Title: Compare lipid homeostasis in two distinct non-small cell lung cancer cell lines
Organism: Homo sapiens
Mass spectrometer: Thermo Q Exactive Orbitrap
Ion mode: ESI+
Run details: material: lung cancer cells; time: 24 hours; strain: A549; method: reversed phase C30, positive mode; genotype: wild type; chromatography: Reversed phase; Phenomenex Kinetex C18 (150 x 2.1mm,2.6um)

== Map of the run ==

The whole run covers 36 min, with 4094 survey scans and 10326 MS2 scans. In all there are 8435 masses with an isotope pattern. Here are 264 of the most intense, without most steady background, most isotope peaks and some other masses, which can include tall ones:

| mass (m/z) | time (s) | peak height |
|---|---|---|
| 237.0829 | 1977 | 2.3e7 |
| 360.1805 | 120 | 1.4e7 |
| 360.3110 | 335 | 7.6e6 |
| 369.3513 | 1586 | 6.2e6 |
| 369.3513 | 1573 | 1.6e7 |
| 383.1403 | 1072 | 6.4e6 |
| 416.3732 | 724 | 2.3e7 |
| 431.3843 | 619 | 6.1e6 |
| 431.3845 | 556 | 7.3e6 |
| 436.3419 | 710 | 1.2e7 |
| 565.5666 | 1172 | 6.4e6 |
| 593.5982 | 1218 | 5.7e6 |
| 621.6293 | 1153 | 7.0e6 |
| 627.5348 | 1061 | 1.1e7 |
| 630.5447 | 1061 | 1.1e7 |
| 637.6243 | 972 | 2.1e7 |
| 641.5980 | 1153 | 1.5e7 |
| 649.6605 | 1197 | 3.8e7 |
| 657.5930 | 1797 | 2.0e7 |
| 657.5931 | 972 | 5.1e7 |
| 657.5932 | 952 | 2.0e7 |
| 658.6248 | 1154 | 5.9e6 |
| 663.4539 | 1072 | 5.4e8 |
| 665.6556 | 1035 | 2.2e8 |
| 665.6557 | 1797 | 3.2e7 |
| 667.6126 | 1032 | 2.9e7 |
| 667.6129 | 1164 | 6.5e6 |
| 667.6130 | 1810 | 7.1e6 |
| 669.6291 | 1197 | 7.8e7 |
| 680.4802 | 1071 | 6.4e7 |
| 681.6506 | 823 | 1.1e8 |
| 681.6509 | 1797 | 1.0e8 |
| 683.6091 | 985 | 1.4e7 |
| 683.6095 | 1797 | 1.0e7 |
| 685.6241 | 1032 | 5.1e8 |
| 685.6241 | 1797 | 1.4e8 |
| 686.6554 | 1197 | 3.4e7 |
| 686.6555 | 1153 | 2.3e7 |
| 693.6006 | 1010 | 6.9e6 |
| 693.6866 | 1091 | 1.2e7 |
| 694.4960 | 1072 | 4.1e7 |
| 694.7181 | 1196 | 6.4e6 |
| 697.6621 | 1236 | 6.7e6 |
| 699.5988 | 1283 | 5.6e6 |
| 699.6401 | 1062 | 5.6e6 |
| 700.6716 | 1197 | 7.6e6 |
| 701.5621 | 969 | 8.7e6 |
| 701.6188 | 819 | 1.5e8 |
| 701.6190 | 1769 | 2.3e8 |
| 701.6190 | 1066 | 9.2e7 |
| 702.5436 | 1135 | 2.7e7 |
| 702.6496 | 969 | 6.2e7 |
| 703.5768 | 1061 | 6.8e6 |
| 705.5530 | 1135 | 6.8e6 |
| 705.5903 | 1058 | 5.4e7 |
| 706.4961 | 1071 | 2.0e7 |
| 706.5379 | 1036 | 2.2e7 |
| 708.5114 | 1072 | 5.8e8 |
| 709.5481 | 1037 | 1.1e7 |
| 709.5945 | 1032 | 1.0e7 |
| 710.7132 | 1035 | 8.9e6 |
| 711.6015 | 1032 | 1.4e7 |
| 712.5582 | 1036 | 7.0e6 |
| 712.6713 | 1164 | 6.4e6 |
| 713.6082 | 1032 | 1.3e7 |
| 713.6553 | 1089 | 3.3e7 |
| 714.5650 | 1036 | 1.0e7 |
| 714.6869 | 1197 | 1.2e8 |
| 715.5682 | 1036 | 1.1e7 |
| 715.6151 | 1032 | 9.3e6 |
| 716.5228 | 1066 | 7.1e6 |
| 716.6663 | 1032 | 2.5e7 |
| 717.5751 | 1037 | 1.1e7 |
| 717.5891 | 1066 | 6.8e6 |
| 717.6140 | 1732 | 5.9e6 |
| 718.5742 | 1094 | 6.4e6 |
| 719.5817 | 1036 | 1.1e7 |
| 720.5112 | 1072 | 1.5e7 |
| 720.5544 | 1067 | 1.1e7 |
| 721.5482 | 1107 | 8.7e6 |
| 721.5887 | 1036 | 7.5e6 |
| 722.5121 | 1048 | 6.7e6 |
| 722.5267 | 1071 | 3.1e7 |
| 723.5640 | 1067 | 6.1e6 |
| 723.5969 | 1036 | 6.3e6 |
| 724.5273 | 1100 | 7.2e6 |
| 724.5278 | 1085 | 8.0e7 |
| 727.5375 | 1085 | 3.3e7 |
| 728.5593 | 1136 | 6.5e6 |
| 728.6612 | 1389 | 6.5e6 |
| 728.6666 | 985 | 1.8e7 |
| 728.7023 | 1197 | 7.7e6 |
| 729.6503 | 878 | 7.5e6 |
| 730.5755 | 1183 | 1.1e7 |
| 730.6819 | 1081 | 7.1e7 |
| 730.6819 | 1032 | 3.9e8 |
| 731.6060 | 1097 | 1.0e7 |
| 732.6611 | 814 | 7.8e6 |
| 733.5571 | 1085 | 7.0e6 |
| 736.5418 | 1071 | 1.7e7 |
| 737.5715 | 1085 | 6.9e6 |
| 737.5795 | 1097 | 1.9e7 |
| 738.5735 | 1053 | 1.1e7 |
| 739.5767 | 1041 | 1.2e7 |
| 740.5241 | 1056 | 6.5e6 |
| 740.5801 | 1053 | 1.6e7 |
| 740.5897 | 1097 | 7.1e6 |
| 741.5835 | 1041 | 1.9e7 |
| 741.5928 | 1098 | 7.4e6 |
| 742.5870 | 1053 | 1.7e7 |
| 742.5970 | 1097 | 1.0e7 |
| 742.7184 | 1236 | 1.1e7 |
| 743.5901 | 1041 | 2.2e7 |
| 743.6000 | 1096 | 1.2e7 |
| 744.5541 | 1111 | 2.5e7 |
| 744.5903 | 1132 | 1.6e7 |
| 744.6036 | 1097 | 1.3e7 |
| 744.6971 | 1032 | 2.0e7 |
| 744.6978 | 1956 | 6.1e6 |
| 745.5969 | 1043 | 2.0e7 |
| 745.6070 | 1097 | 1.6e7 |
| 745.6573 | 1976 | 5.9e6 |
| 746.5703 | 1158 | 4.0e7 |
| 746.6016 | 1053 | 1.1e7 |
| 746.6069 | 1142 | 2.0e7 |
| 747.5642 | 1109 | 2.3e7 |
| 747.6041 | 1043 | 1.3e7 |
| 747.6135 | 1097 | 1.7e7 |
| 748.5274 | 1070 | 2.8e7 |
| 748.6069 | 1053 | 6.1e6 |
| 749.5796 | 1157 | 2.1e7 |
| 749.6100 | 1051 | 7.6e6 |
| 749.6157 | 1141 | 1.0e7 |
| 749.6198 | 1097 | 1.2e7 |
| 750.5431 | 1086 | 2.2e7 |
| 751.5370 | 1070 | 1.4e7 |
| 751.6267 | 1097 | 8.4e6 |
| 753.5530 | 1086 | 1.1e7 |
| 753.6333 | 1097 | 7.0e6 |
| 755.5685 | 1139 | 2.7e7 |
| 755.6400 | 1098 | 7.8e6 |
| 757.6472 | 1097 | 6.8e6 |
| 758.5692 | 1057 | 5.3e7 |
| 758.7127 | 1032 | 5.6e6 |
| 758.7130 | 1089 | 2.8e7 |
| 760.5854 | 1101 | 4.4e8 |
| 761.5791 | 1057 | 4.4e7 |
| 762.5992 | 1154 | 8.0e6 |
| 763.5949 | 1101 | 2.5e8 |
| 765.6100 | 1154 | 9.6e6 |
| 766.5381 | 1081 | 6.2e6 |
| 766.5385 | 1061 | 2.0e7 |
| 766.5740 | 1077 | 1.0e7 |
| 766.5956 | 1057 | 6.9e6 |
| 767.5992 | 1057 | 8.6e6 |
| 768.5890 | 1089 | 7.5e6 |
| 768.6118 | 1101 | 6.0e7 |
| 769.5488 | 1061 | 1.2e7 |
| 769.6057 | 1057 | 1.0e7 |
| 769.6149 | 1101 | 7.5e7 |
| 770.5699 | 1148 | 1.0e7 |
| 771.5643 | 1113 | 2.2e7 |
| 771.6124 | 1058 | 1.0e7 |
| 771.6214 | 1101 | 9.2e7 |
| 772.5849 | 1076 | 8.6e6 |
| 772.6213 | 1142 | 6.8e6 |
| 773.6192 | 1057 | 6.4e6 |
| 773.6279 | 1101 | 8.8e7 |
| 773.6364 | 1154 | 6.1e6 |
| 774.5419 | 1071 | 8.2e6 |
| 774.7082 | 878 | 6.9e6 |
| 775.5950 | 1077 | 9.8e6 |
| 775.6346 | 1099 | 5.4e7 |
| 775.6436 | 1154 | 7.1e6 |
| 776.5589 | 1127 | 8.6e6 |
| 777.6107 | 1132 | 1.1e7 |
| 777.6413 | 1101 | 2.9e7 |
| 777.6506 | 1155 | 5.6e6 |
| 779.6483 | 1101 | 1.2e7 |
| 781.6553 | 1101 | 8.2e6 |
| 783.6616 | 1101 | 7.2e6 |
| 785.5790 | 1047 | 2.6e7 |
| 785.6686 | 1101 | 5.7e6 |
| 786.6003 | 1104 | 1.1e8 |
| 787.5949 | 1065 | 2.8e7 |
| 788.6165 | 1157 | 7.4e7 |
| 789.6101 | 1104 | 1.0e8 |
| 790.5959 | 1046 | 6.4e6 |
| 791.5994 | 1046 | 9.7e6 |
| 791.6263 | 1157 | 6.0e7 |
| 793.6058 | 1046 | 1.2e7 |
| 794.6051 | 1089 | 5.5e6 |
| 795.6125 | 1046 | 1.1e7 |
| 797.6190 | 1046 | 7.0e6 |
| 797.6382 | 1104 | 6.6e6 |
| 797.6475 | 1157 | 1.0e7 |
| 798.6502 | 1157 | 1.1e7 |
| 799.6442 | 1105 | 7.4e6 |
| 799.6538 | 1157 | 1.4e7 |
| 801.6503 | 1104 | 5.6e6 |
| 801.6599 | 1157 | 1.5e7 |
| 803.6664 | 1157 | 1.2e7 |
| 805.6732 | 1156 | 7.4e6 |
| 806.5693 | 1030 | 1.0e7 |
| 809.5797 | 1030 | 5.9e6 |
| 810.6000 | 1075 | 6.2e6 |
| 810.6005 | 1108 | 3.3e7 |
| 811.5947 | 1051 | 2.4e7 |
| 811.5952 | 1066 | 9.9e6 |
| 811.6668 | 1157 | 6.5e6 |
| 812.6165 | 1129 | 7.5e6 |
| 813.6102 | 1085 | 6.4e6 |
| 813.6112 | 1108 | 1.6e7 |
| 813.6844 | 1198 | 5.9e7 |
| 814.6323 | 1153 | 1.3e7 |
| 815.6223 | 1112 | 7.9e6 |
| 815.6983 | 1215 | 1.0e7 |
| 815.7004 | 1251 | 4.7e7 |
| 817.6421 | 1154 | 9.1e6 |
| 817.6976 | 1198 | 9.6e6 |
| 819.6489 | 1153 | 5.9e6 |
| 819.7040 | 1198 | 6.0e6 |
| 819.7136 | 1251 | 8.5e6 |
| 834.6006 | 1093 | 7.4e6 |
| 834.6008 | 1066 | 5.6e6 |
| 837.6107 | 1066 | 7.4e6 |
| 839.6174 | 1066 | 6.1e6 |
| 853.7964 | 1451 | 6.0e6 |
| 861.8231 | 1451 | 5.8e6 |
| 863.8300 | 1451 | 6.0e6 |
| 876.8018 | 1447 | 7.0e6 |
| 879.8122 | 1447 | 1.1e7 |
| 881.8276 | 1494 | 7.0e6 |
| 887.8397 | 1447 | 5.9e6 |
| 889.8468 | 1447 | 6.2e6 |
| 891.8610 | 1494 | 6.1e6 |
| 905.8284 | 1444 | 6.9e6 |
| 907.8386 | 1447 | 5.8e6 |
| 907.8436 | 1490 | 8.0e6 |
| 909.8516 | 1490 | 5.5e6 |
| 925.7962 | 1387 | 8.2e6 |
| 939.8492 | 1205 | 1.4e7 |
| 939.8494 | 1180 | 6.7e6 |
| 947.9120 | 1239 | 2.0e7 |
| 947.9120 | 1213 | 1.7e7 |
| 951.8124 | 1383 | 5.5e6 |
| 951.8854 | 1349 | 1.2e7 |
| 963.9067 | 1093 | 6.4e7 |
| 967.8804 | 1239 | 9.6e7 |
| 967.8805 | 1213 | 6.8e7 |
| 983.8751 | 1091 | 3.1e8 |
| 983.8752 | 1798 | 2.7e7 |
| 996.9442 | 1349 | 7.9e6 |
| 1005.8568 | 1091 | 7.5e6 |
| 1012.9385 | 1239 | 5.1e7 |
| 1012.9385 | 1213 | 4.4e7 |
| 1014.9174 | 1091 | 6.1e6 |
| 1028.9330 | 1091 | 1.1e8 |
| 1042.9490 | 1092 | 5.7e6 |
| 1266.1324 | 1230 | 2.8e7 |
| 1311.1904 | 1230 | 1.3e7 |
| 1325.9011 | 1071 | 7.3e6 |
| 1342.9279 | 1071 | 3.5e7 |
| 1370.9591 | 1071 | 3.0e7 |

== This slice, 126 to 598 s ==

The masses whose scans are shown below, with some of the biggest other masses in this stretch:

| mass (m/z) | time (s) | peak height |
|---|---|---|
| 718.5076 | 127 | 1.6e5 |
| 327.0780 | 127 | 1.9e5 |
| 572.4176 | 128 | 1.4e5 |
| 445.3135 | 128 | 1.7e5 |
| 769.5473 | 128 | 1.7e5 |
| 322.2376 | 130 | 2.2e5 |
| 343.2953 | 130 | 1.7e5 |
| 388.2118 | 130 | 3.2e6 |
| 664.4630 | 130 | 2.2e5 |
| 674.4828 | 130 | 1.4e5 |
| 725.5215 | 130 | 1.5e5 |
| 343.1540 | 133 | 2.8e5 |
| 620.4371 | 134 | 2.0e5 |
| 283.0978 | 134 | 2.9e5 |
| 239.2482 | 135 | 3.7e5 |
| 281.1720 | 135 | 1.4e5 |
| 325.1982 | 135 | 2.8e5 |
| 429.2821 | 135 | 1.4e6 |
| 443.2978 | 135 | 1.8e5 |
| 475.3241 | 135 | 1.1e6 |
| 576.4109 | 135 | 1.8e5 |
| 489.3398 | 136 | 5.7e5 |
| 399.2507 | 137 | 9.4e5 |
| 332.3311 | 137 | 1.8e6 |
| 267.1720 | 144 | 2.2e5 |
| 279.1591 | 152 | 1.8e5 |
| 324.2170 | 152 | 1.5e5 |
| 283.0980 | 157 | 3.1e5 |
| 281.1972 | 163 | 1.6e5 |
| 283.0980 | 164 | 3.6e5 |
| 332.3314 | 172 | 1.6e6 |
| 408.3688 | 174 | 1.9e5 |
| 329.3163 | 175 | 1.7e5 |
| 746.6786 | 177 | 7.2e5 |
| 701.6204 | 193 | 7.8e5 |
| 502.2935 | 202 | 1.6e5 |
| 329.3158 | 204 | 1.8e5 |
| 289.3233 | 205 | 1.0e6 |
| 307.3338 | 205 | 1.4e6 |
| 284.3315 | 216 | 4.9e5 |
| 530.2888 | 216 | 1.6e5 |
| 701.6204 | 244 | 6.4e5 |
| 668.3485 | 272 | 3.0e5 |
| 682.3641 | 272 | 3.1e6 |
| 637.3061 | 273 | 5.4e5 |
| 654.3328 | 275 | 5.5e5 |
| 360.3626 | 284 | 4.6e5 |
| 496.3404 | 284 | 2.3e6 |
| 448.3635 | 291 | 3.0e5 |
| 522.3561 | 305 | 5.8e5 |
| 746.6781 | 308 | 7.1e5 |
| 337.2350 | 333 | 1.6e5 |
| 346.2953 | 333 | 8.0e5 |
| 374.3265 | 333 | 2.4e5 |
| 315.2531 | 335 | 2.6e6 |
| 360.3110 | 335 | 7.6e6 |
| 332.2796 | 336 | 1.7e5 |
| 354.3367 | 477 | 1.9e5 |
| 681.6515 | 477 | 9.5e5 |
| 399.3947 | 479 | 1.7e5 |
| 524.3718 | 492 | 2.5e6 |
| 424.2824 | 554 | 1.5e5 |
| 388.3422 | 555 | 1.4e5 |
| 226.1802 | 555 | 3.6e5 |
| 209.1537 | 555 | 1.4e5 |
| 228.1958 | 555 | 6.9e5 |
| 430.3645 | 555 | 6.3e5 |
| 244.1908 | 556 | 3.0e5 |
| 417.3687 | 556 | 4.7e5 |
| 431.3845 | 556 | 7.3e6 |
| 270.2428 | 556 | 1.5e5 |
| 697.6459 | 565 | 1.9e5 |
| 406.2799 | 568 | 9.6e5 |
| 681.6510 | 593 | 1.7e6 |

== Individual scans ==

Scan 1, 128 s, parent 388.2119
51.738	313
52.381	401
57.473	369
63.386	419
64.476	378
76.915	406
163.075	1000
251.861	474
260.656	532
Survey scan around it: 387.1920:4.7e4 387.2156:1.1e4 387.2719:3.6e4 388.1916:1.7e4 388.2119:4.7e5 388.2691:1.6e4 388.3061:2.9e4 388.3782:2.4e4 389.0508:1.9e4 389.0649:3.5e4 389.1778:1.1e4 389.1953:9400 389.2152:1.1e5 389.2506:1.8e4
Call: Best ion formula, uncertain: C22H30NO5+. Some main peaks are unassigned, so the spectrum may be mixed.

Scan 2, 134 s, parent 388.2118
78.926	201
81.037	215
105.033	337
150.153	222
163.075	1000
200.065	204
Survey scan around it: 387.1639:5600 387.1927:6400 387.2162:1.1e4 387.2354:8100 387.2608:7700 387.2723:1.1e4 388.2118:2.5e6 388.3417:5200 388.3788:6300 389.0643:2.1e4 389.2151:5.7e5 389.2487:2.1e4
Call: Best ion formula, uncertain: C22H30NO5+. Estimated probability 0.71.
Peak formulas, by exact mass:
105.033 = C7H5O+
163.075 = C10H11O2+

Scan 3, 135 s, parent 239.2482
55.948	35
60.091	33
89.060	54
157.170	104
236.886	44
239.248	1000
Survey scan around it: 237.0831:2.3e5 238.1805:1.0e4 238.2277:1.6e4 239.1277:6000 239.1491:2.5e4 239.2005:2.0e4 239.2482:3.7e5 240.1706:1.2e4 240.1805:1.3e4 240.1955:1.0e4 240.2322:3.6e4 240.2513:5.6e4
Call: Best ion formula, uncertain: C15H31N2+.

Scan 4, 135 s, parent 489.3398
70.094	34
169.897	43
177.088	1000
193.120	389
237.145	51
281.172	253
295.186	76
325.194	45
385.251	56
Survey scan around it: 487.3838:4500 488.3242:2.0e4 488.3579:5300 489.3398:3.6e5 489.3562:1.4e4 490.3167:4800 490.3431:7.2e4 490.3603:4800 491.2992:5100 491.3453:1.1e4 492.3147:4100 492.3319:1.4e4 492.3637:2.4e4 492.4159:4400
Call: No formula scored well. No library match.

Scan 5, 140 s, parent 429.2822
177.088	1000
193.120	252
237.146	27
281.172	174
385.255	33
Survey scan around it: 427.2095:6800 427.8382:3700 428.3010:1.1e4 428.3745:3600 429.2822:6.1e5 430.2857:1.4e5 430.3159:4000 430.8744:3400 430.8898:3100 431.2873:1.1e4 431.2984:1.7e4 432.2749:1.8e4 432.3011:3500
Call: No formula scored well. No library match.

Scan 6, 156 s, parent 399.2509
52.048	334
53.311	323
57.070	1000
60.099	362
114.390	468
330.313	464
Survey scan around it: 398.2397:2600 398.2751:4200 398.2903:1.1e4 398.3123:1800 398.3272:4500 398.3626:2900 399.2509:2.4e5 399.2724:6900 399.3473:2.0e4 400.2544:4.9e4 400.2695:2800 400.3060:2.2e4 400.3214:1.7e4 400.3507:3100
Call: Best ion formula, uncertain: C18H40O7P+. A better scan would help confirm this. Some main peaks are unassigned, so the spectrum may be mixed.

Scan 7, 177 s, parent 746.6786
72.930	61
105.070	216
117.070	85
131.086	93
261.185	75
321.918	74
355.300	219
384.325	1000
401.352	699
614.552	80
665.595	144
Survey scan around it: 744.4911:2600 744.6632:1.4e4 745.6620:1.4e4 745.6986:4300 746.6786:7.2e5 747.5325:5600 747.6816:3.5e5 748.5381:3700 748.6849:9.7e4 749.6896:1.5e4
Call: Low-mass fragments fit 131.086 C10H11+, 117.070 C9H9+, 105.070 C8H9+. Tentative formulas, best first: C44H93NO5P+, score 0.36. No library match.

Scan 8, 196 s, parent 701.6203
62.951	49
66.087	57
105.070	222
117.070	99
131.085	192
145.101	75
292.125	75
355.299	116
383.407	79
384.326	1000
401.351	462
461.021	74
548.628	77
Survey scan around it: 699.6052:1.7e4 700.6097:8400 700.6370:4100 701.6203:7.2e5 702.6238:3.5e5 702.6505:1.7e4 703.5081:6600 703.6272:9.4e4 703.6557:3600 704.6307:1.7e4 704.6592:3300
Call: Tentatively CCCCCCC(O)CCCCCCCCCCC(=O)NCc1cccc(CNC(=O)CCCCCCCCCCC(O)CCCCCC)c1 or a related isomer (C44H80N2O4, [M+H]+). Estimated probability 0.51.
Peak formulas, by exact mass:
105.070 = C8H9+
117.070 = C9H9+
131.085 = C10H11+
145.101 = C11H13+
355.299 = C25H39O+
384.326 = C26H42NO+
401.351 = C26H45N2O+

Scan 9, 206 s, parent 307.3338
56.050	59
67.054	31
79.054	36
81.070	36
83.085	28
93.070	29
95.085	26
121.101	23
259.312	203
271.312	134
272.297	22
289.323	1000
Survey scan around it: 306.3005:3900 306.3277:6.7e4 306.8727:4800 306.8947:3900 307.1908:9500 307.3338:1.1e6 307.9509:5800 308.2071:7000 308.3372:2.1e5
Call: Mass differences fit H2O to 289.323, 2 H2O to 271.312. Low-mass fragments fit 56.050 C3H6N+. No formula scored well. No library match.

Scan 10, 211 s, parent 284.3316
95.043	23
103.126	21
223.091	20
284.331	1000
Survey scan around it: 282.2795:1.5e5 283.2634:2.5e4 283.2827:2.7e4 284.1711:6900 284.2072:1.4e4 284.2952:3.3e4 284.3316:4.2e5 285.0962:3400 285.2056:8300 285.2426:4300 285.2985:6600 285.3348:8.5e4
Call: Best ion formula, uncertain: C19H42N+.

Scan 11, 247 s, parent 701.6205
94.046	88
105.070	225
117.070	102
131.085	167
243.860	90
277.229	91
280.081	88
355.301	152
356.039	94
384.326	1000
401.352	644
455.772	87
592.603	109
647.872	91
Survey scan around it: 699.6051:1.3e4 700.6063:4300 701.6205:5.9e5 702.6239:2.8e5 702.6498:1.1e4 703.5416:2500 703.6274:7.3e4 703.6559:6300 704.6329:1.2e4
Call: Best ion formula, uncertain: C44H81N2O4+. Estimated probability 0.67.
Candidates for C44H80N2O4 [M+H]+, with the chance of each:
CCCCCCC(O)CCCCCCCCCCC(=O)NCc1cccc(CNC(=O)CCCCCCCCCCC(O)CCCCCC)c1: 53%
other: 47%
Peak formulas, by exact mass:
105.070 = C8H9+
117.070 = C9H9+
131.085 = C10H11+
277.229 = C17H29N2O+
355.301 = C25H39O+
384.326 = C26H42NO+
401.352 = C26H45N2O+
592.603 = C39H78NO2+

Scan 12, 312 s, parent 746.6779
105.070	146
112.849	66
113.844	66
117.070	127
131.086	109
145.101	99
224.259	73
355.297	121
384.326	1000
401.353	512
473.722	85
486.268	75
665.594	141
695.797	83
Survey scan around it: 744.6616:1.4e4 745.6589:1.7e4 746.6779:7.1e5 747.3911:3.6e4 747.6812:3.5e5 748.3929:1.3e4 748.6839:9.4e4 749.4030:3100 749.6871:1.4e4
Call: Low-mass fragments fit 145.101 C11H13+, 131.086 C10H11+, 117.070 C9H9+, 105.070 C8H9+. Tentative formulas, best first: C44H93NO5P+, score 0.37. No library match.

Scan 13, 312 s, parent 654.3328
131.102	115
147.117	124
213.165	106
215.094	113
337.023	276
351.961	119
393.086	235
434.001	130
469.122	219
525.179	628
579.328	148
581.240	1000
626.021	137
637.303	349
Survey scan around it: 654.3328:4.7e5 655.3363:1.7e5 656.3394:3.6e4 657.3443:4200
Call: Tentatively CC(C)(C)c1ccc(OP2(=O)OCC3(CO2)COP(=O)(Oc2ccc(C(C)(C)C)cc2C(C)(C)C)OC3)c(C(C)(C)C)c1 (C33H50O8P2, [M+NH4]+). Estimated probability 0.63.
Candidates for C33H50O8P2 [M+NH4]+, with the chance of each:
CC(C)(C)c1ccc(OP2(=O)OCC3(CO2)COP(=O)(Oc2ccc(C(C)(C)C)cc2C(C)(C)C)OC3)c(C(C)(C)C)c1: 63%
other: 37%
Peak formulas, by exact mass:
147.117 = C11H15+
215.094 = C13H13NO2+•
337.023 = C11H15O8P2+
393.086 = C15H23O8P2+
525.179 = C25H35O8P2+
581.240 = C29H43O8P2+ (loss of C4H11N)
637.303 = C33H51O8P2+ (loss of NH3)

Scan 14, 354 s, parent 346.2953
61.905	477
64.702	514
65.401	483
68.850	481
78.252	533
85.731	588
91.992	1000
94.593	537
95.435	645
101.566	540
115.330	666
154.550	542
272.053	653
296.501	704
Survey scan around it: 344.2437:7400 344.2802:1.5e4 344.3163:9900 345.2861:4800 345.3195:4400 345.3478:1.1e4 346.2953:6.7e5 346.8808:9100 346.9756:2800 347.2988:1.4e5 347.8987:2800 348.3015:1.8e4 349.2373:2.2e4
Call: Best ion formula, uncertain: C19H40NO4+. Some main peaks are unassigned, so the spectrum may be mixed.

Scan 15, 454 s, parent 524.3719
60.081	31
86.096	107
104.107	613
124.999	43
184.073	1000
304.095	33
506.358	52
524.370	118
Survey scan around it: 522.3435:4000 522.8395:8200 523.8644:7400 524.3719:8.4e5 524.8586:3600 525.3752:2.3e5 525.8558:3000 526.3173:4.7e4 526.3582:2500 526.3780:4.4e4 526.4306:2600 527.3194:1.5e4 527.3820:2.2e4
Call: [M+H]+ of LPC 18:0, C26H54NO7P (rule-based lipid annotation).
Peak formulas, by exact mass:
86.096 = C5H12N+
104.107 = C5H14NO+
124.999 = C2H6O4P+
184.073 = C5H15NO4P+
506.358 = C26H53NO6P+ (loss of H2O)
524.370 = C26H55NO7P+ precursor

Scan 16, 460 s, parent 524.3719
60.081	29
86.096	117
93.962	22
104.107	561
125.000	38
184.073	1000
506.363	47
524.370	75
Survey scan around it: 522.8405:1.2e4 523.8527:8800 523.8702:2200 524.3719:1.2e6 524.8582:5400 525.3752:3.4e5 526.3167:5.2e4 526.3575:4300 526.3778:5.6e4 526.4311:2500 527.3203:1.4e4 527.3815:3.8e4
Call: [M+H]+ of LPC 18:0, C26H54NO7P (rule-based lipid annotation).
Peak formulas, by exact mass:
86.096 = C5H12N+
104.107 = C5H14NO+
184.073 = C5H15NO4P+
524.370 = C26H55NO7P+ precursor

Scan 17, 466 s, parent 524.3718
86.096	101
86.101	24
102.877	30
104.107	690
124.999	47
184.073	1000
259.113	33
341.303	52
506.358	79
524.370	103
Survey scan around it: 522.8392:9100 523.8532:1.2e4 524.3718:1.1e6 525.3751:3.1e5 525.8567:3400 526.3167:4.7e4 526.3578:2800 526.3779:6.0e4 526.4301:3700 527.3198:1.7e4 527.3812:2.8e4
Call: Lipid: LPC 18:0 (C26H54NO7P, [M+H]+). Branching and the place of the chain on the backbone are not determined.
Peak formulas, by exact mass:
86.096 = C5H12N+
104.107 = C5H14NO+
124.999 = C2H6O4P+
184.073 = C5H15NO4P+
341.303 = C21H41O3+
506.358 = C26H53NO6P+ (loss of H2O)
524.370 = C26H55NO7P+ precursor

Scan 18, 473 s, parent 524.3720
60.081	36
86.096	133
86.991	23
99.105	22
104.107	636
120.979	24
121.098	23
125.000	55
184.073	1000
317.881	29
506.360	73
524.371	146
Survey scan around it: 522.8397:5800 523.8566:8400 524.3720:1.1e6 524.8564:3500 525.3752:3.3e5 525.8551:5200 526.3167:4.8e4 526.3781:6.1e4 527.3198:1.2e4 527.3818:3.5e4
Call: LPC 18:0, C26H54NO7P, [M+H]+; lysophosphatidylcholine by its class-specific fragments. The spectrum gives chain length, not branching or attachment site.
Peak formulas, by exact mass:
86.096 = C5H12N+
104.107 = C5H14NO+
125.000 = C2H6O4P+
184.073 = C5H15NO4P+
506.360 = C26H53NO6P+ (loss of H2O)
524.371 = C26H55NO7P+ precursor

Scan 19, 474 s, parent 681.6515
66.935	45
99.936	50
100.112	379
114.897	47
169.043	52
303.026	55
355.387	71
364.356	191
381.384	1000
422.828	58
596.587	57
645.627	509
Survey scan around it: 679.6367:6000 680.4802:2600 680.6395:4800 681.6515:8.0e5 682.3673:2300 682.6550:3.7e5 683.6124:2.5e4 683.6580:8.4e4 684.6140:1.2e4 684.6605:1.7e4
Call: C42H85N2O4+; most likely C42H84N2O4 as [M+H]+. No structure assigned. Estimated probability 0.97.
Candidates for C42H84N2O4 [M+H]+, with the chance of each:
CCCCCCC(O)CCCCCCCCCCC(=O)NCCCCCCNC(=O)CCCCCCCCCCC(O)CCCCCC: 57%
other: 43%
Peak formulas, by exact mass:
100.112 = C6H14N+
364.356 = C24H46NO+
381.384 = C24H49N2O+
645.627 = C42H81N2O2+ (loss of 2 H2O)

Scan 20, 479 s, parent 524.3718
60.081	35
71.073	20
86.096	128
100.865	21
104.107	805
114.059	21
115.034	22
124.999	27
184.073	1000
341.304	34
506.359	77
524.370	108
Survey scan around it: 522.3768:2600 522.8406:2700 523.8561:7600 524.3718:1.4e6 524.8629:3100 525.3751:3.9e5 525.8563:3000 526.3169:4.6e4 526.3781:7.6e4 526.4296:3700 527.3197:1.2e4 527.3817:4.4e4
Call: lysophosphatidylcholine; LPC 18:0; C26H54NO7P; [M+H]+. The spectrum gives chain length, not branching or attachment site.
Peak formulas, by exact mass:
86.096 = C5H12N+
104.107 = C5H14NO+
184.073 = C5H15NO4P+
506.359 = C26H53NO6P+ (loss of H2O)
524.370 = C26H55NO7P+ precursor

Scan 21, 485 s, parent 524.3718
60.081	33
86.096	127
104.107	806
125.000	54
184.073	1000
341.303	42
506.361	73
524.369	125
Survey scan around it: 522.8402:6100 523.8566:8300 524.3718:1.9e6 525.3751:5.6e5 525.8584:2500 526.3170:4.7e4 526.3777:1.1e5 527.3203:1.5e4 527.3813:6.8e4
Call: Lipid: LPC 18:0 (C26H54NO7P, [M+H]+). The spectrum gives chain length, not branching or attachment site.
Peak formulas, by exact mass:
86.096 = C5H12N+
104.107 = C5H14NO+
125.000 = C2H6O4P+
184.073 = C5H15NO4P+
341.303 = C21H41O3+
506.361 = C26H53NO6P+ (loss of H2O)
524.369 = C26H55NO7P+ precursor

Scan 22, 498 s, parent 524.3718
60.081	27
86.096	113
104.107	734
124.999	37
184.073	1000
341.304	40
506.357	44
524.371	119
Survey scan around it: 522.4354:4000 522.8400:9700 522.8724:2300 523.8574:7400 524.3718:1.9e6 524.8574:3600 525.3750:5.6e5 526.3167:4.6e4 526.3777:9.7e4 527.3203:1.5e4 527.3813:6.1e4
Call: [M+H]+ of LPC 18:0, C26H54NO7P (rule-based lipid annotation). The spectrum gives chain length, not branching or attachment site.
Peak formulas, by exact mass:
86.096 = C5H12N+
104.107 = C5H14NO+
184.073 = C5H15NO4P+
341.304 = C21H41O3+
506.357 = C26H53NO6P+ (loss of H2O)
524.371 = C26H55NO7P+ precursor

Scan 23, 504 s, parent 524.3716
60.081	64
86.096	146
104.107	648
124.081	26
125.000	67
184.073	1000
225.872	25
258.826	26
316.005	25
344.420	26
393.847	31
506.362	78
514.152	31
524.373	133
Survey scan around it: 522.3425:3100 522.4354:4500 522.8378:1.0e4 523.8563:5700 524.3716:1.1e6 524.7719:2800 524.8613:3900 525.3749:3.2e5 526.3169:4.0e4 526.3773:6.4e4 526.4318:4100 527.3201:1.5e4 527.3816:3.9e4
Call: [M+H]+ of LPC 18:0, C26H54NO7P (rule-based lipid annotation).
Peak formulas, by exact mass:
60.081 = C3H10N+
86.096 = C5H12N+
104.107 = C5H14NO+
125.000 = C2H6O4P+
184.073 = C5H15NO4P+
506.362 = C26H53NO6P+ (loss of H2O)
524.373 = C26H55NO7P+ precursor

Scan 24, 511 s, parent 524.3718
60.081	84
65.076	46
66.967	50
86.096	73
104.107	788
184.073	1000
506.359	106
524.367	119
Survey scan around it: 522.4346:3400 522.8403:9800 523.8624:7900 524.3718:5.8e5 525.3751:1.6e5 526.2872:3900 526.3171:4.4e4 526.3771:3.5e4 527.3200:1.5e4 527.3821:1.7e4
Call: Level 3: LPC 18:0 | C26H54NO7P | [M+H]+.
Peak formulas, by exact mass:
60.081 = C3H10N+
86.096 = C5H12N+
104.107 = C5H14NO+
184.073 = C5H15NO4P+
506.359 = C26H53NO6P+ (loss of H2O)
524.367 = C26H55NO7P+ precursor

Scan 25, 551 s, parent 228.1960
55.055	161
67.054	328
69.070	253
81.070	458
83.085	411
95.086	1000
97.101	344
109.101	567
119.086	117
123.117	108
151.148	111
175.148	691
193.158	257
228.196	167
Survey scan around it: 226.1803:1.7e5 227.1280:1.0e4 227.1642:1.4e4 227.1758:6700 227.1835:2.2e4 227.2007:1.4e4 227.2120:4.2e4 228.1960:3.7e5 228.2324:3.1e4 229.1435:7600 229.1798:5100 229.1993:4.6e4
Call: Composition C13H26NO2+; not identified further. Estimated probability 1.00.
Peak formulas, by exact mass:
55.055 = C4H7+
67.054 = C5H7+
69.070 = C5H9+
81.070 = C6H9+
83.085 = C6H11+
95.086 = C7H11+
97.101 = C7H13+
109.101 = C8H13+
119.086 = C9H11+
123.117 = C9H15+
151.148 = C11H19+ (loss of C2H7NO2)
175.148 = C13H19+ (loss of 2 H2O + NH3)
193.158 = C13H21O+ (loss of H2O + NH3)
228.196 = C13H26NO2+ precursor

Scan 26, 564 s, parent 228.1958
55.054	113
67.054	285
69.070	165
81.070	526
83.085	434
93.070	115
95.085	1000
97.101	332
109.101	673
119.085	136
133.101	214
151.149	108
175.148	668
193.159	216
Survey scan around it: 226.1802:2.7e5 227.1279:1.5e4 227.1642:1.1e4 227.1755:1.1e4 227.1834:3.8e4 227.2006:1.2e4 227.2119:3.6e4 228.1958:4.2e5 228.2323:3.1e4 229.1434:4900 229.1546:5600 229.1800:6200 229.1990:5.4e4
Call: Composition C13H26NO2+; not identified further. Estimated probability 1.00.
Peak formulas, by exact mass:
55.054 = C4H7+
67.054 = C5H7+
69.070 = C5H9+
81.070 = C6H9+
83.085 = C6H11+
93.070 = C7H9+
95.085 = C7H11+
97.101 = C7H13+
109.101 = C8H13+
119.085 = C9H11+
133.101 = C10H13+
151.149 = C11H19+ (loss of C2H7NO2)
175.148 = C13H19+ (loss of 2 H2O + NH3)
193.159 = C13H21O+ (loss of H2O + NH3)

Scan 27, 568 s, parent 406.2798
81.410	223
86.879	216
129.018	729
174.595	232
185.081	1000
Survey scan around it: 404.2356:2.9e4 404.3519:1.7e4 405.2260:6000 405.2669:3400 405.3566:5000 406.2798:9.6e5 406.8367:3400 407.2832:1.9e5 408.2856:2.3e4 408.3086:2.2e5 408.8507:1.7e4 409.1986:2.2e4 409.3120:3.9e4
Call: C20H40NO7+; most likely C20H36O7 as [M+NH4]+. No structure assigned. Estimated probability 0.93. Likely class: Carboxylic acids and derivatives. A better scan would help confirm this.
Candidates for C20H36O7 [M+NH4]+, with the chance of each:
CCCCCCOC(=O)C(O)(CC(=O)OCCCC)CC(=O)OCCCC: 25%
CCCCCCOC(=O)CC(O)(CC(=O)OCCCC)C(=O)OCCCC (in silico): 13%
tributyl 2-ethoxypropane-1,2,3-tricarboxylate, CCCCOC(=O)CC(CC(=O)OCCCC)(OCC)C(=O)OCCCC: 3%
other: 59%
Peak formulas, by exact mass:
129.018 = C5H5O4+
185.081 = C9H13O4+

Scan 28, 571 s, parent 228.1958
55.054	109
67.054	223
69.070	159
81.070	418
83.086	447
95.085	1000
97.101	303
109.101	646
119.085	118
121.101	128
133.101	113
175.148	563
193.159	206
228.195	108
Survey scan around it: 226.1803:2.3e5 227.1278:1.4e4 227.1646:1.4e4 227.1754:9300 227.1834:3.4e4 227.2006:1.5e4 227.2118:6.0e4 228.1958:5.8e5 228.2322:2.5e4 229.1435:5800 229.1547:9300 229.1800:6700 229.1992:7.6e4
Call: Composition C13H26NO2+; not identified further. Estimated probability 1.00. Likely class: Fatty Acyls.
Peak formulas, by exact mass:
55.054 = C4H7+
67.054 = C5H7+
69.070 = C5H9+
81.070 = C6H9+
83.086 = C6H11+
95.085 = C7H11+
97.101 = C7H13+
109.101 = C8H13+
119.085 = C9H11+
121.101 = C9H13+
133.101 = C10H13+
175.148 = C13H19+ (loss of 2 H2O + NH3)
193.159 = C13H21O+ (loss of H2O + NH3)
228.195 = C13H26NO2+ precursor

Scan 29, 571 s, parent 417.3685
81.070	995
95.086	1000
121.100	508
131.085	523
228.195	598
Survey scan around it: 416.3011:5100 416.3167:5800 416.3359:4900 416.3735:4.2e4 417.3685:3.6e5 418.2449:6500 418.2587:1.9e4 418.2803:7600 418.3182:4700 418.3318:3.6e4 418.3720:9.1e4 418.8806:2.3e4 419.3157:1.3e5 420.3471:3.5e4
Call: Precursor ion composition C23H49N2O4+; no structure assigned.
Peak formulas, by exact mass:
81.070 = C6H9+
95.086 = C7H11+
121.100 = C9H13+
131.085 = C10H11+
228.195 = C13H26NO2+

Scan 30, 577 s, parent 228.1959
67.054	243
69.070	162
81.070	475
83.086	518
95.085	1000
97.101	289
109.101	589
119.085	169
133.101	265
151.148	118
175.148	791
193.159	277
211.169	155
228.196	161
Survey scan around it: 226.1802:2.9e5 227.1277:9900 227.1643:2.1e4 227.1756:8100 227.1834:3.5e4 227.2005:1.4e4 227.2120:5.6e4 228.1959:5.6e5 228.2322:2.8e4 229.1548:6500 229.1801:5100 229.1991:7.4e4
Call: Comes out with scan 29, which has this ion among its fragments, so it may be a piece broken off in the ion source. Without that clue: Composition C13H26NO2+; not identified further. Estimated probability 1.00. Likely class: Fatty Acyls.
Peak formulas, by exact mass:
67.054 = C5H7+
69.070 = C5H9+
81.070 = C6H9+
83.086 = C6H11+
95.085 = C7H11+
97.101 = C7H13+
109.101 = C8H13+
119.085 = C9H11+
133.101 = C10H13+
151.148 = C11H19+ (loss of C2H7NO2)
175.148 = C13H19+ (loss of 2 H2O + NH3)
193.159 = C13H21O+ (loss of H2O + NH3)
211.169 = C13H23O2+ (loss of NH3)
228.196 = C13H26NO2+ precursor

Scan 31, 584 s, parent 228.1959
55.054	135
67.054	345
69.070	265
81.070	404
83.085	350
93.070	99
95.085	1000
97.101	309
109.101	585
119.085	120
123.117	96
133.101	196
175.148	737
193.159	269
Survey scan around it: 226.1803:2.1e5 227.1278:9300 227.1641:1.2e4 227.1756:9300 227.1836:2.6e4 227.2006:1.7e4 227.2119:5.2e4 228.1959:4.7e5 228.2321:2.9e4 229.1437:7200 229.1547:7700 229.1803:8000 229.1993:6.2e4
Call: This mass peaks at the same time as that of scan 29, whose fragments include this mass, so it may be a piece broken off in the ion source. Without that clue: Composition C13H26NO2+; not identified further. Estimated probability 1.00.
Peak formulas, by exact mass:
55.054 = C4H7+
67.054 = C5H7+
69.070 = C5H9+
81.070 = C6H9+
83.085 = C6H11+
93.070 = C7H9+
95.085 = C7H11+
97.101 = C7H13+
109.101 = C8H13+
119.085 = C9H11+
123.117 = C9H15+
133.101 = C10H13+
175.148 = C13H19+ (loss of 2 H2O + NH3)
193.159 = C13H21O+ (loss of H2O + NH3)

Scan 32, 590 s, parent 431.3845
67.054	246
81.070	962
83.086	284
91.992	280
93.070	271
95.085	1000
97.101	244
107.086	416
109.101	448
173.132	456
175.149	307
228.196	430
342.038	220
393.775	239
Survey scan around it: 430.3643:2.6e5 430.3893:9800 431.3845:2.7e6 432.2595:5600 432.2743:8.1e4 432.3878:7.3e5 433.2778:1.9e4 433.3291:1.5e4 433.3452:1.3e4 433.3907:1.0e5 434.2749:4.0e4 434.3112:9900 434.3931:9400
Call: Precursor ion composition C24H51N2O4+; no structure assigned.
Peak formulas, by exact mass:
67.054 = C5H7+
81.070 = C6H9+
83.086 = C6H11+
93.070 = C7H9+
95.085 = C7H11+
97.101 = C7H13+
107.086 = C8H11+
109.101 = C8H13+
173.132 = C13H17+
175.149 = C13H19+
228.196 = C13H26NO2+

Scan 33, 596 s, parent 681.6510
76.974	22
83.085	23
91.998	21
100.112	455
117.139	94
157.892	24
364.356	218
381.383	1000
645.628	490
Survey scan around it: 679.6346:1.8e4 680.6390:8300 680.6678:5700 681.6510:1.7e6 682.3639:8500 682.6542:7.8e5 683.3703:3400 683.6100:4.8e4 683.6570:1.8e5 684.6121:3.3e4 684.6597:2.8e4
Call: Composition C42H85N2O4+; not identified further. Estimated probability 1.00. Likely class: Fatty Acyls.
Peak formulas, by exact mass:
100.112 = C6H14N+
117.139 = C6H17N2+
364.356 = C24H46NO+
381.383 = C24H49N2O+
645.628 = C42H81N2O2+ (loss of 2 H2O)

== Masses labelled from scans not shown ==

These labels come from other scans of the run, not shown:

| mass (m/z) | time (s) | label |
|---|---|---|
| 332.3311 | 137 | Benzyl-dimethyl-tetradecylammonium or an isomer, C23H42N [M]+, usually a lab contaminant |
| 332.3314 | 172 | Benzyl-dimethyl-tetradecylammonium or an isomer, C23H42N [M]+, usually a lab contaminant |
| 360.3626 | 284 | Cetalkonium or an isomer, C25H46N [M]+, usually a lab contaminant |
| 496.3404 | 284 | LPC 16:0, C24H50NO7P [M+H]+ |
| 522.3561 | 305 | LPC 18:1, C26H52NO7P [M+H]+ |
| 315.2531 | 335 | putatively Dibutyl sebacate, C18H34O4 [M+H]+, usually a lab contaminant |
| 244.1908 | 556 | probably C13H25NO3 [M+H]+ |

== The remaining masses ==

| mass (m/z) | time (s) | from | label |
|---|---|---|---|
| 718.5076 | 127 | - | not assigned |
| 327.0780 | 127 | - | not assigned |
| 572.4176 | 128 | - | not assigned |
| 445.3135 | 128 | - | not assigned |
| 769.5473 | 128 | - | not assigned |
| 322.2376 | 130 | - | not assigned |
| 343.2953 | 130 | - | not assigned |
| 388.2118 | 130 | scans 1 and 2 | tentatively C22H30NO5+ (the spectrum may be mixed) |
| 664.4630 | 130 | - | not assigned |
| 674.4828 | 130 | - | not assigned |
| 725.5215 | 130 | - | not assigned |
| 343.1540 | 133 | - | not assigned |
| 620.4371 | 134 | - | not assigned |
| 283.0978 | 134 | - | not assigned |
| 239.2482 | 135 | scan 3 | tentatively C15H31N2+ |
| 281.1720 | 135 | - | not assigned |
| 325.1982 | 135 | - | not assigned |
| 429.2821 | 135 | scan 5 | not assigned |
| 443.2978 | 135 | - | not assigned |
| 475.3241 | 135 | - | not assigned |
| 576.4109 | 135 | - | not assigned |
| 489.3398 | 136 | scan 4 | not assigned |
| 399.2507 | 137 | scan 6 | tentatively C18H40O7P+ (the spectrum may be mixed) |
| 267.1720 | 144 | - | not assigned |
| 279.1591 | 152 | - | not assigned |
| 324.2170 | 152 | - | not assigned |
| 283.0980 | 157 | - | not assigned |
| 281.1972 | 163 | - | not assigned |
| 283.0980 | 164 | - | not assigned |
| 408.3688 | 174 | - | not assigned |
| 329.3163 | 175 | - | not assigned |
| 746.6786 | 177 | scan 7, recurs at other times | not assigned (perhaps background, or a peak's tail) |
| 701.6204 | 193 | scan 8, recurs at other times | tentatively CCCCCCC(O)CCCCCCCCCCC(=O)NCc1cccc(CNC(=O)CCCCCCCCCCC(O)CCCCCC)c1 or an isomer, C44H80N2O4 [M+H]+, usually a lab contaminant (perhaps background, or a peak's tail) |
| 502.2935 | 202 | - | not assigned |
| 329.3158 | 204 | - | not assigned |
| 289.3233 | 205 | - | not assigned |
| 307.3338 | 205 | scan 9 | not assigned |
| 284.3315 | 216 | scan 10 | tentatively C19H42N+ |
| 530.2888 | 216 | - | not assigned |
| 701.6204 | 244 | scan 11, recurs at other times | tentatively C44H81N2O4+ (perhaps background, or a peak's tail) |
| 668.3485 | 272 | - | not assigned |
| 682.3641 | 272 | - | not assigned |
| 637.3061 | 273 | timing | probably [M+H]+ of the molecule that gives 654.3328 (C33H50O8P2), usually a lab contaminant |
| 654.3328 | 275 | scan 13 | tentatively CC(C)(C)c1ccc(OP2(=O)OCC3(CO2)COP(=O)(Oc2ccc(C(C)(C)C)cc2C(C)(C)C)OC3)c(C(C)(C)C)c1, C33H50O8P2 [M+NH4]+, usually a lab contaminant |
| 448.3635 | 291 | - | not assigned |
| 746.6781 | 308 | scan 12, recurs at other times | not assigned (perhaps background, or a peak's tail) |
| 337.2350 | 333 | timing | probably [M+Na]+ of the molecule that gives 315.2531 (putatively Dibutyl sebacate), usually a lab contaminant |
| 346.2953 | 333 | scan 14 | tentatively C19H40NO4+ (the spectrum may be mixed) |
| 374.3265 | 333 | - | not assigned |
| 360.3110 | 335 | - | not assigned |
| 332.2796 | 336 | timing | probably [M+NH4]+ of the molecule that gives 315.2531 (putatively Dibutyl sebacate), usually a lab contaminant |
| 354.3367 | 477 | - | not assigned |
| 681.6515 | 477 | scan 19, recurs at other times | probably C42H84N2O4 [M+H]+ (perhaps background, or a peak's tail) |
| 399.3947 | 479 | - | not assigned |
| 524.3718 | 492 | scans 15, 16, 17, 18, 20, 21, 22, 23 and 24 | LPC 18:0, C26H54NO7P [M+H]+ |
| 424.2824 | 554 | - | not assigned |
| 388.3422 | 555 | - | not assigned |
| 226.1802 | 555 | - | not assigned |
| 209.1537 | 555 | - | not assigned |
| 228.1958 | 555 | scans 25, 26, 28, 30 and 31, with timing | C13H26NO2+, probably an in-source fragment of the molecule that gives 431.3845 (C24H51N2O4+) |
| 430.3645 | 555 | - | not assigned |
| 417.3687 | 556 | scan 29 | C23H49N2O4+ |
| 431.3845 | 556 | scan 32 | C24H51N2O4+ |
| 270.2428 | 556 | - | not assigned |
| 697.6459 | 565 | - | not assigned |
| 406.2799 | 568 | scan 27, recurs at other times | probably C20H36O7 [M+NH4]+ (perhaps background, or a peak's tail) |
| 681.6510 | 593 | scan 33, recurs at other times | C42H85N2O4+ (perhaps background, or a peak's tail) |

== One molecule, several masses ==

- At 275 s, 2 masses probably come from one molecule, tentatively CC(C)(C)c1ccc(OP2(=O)OCC3(CO2)COP(=O)(Oc2ccc(C(C)(C)C)cc2C(C)(C)C)OC3)c(C(C)(C)C)c1 (C33H50O8P2), usually a lab contaminant: 654.3328 [M+NH4]+ and 637.3061 [M+H]+.
- At 335 s, 3 masses probably come from one molecule, putatively Dibutyl sebacate (C18H34O4), usually a lab contaminant: 315.2531 [M+H]+, 337.2350 [M+Na]+ and 332.2796 [M+NH4]+.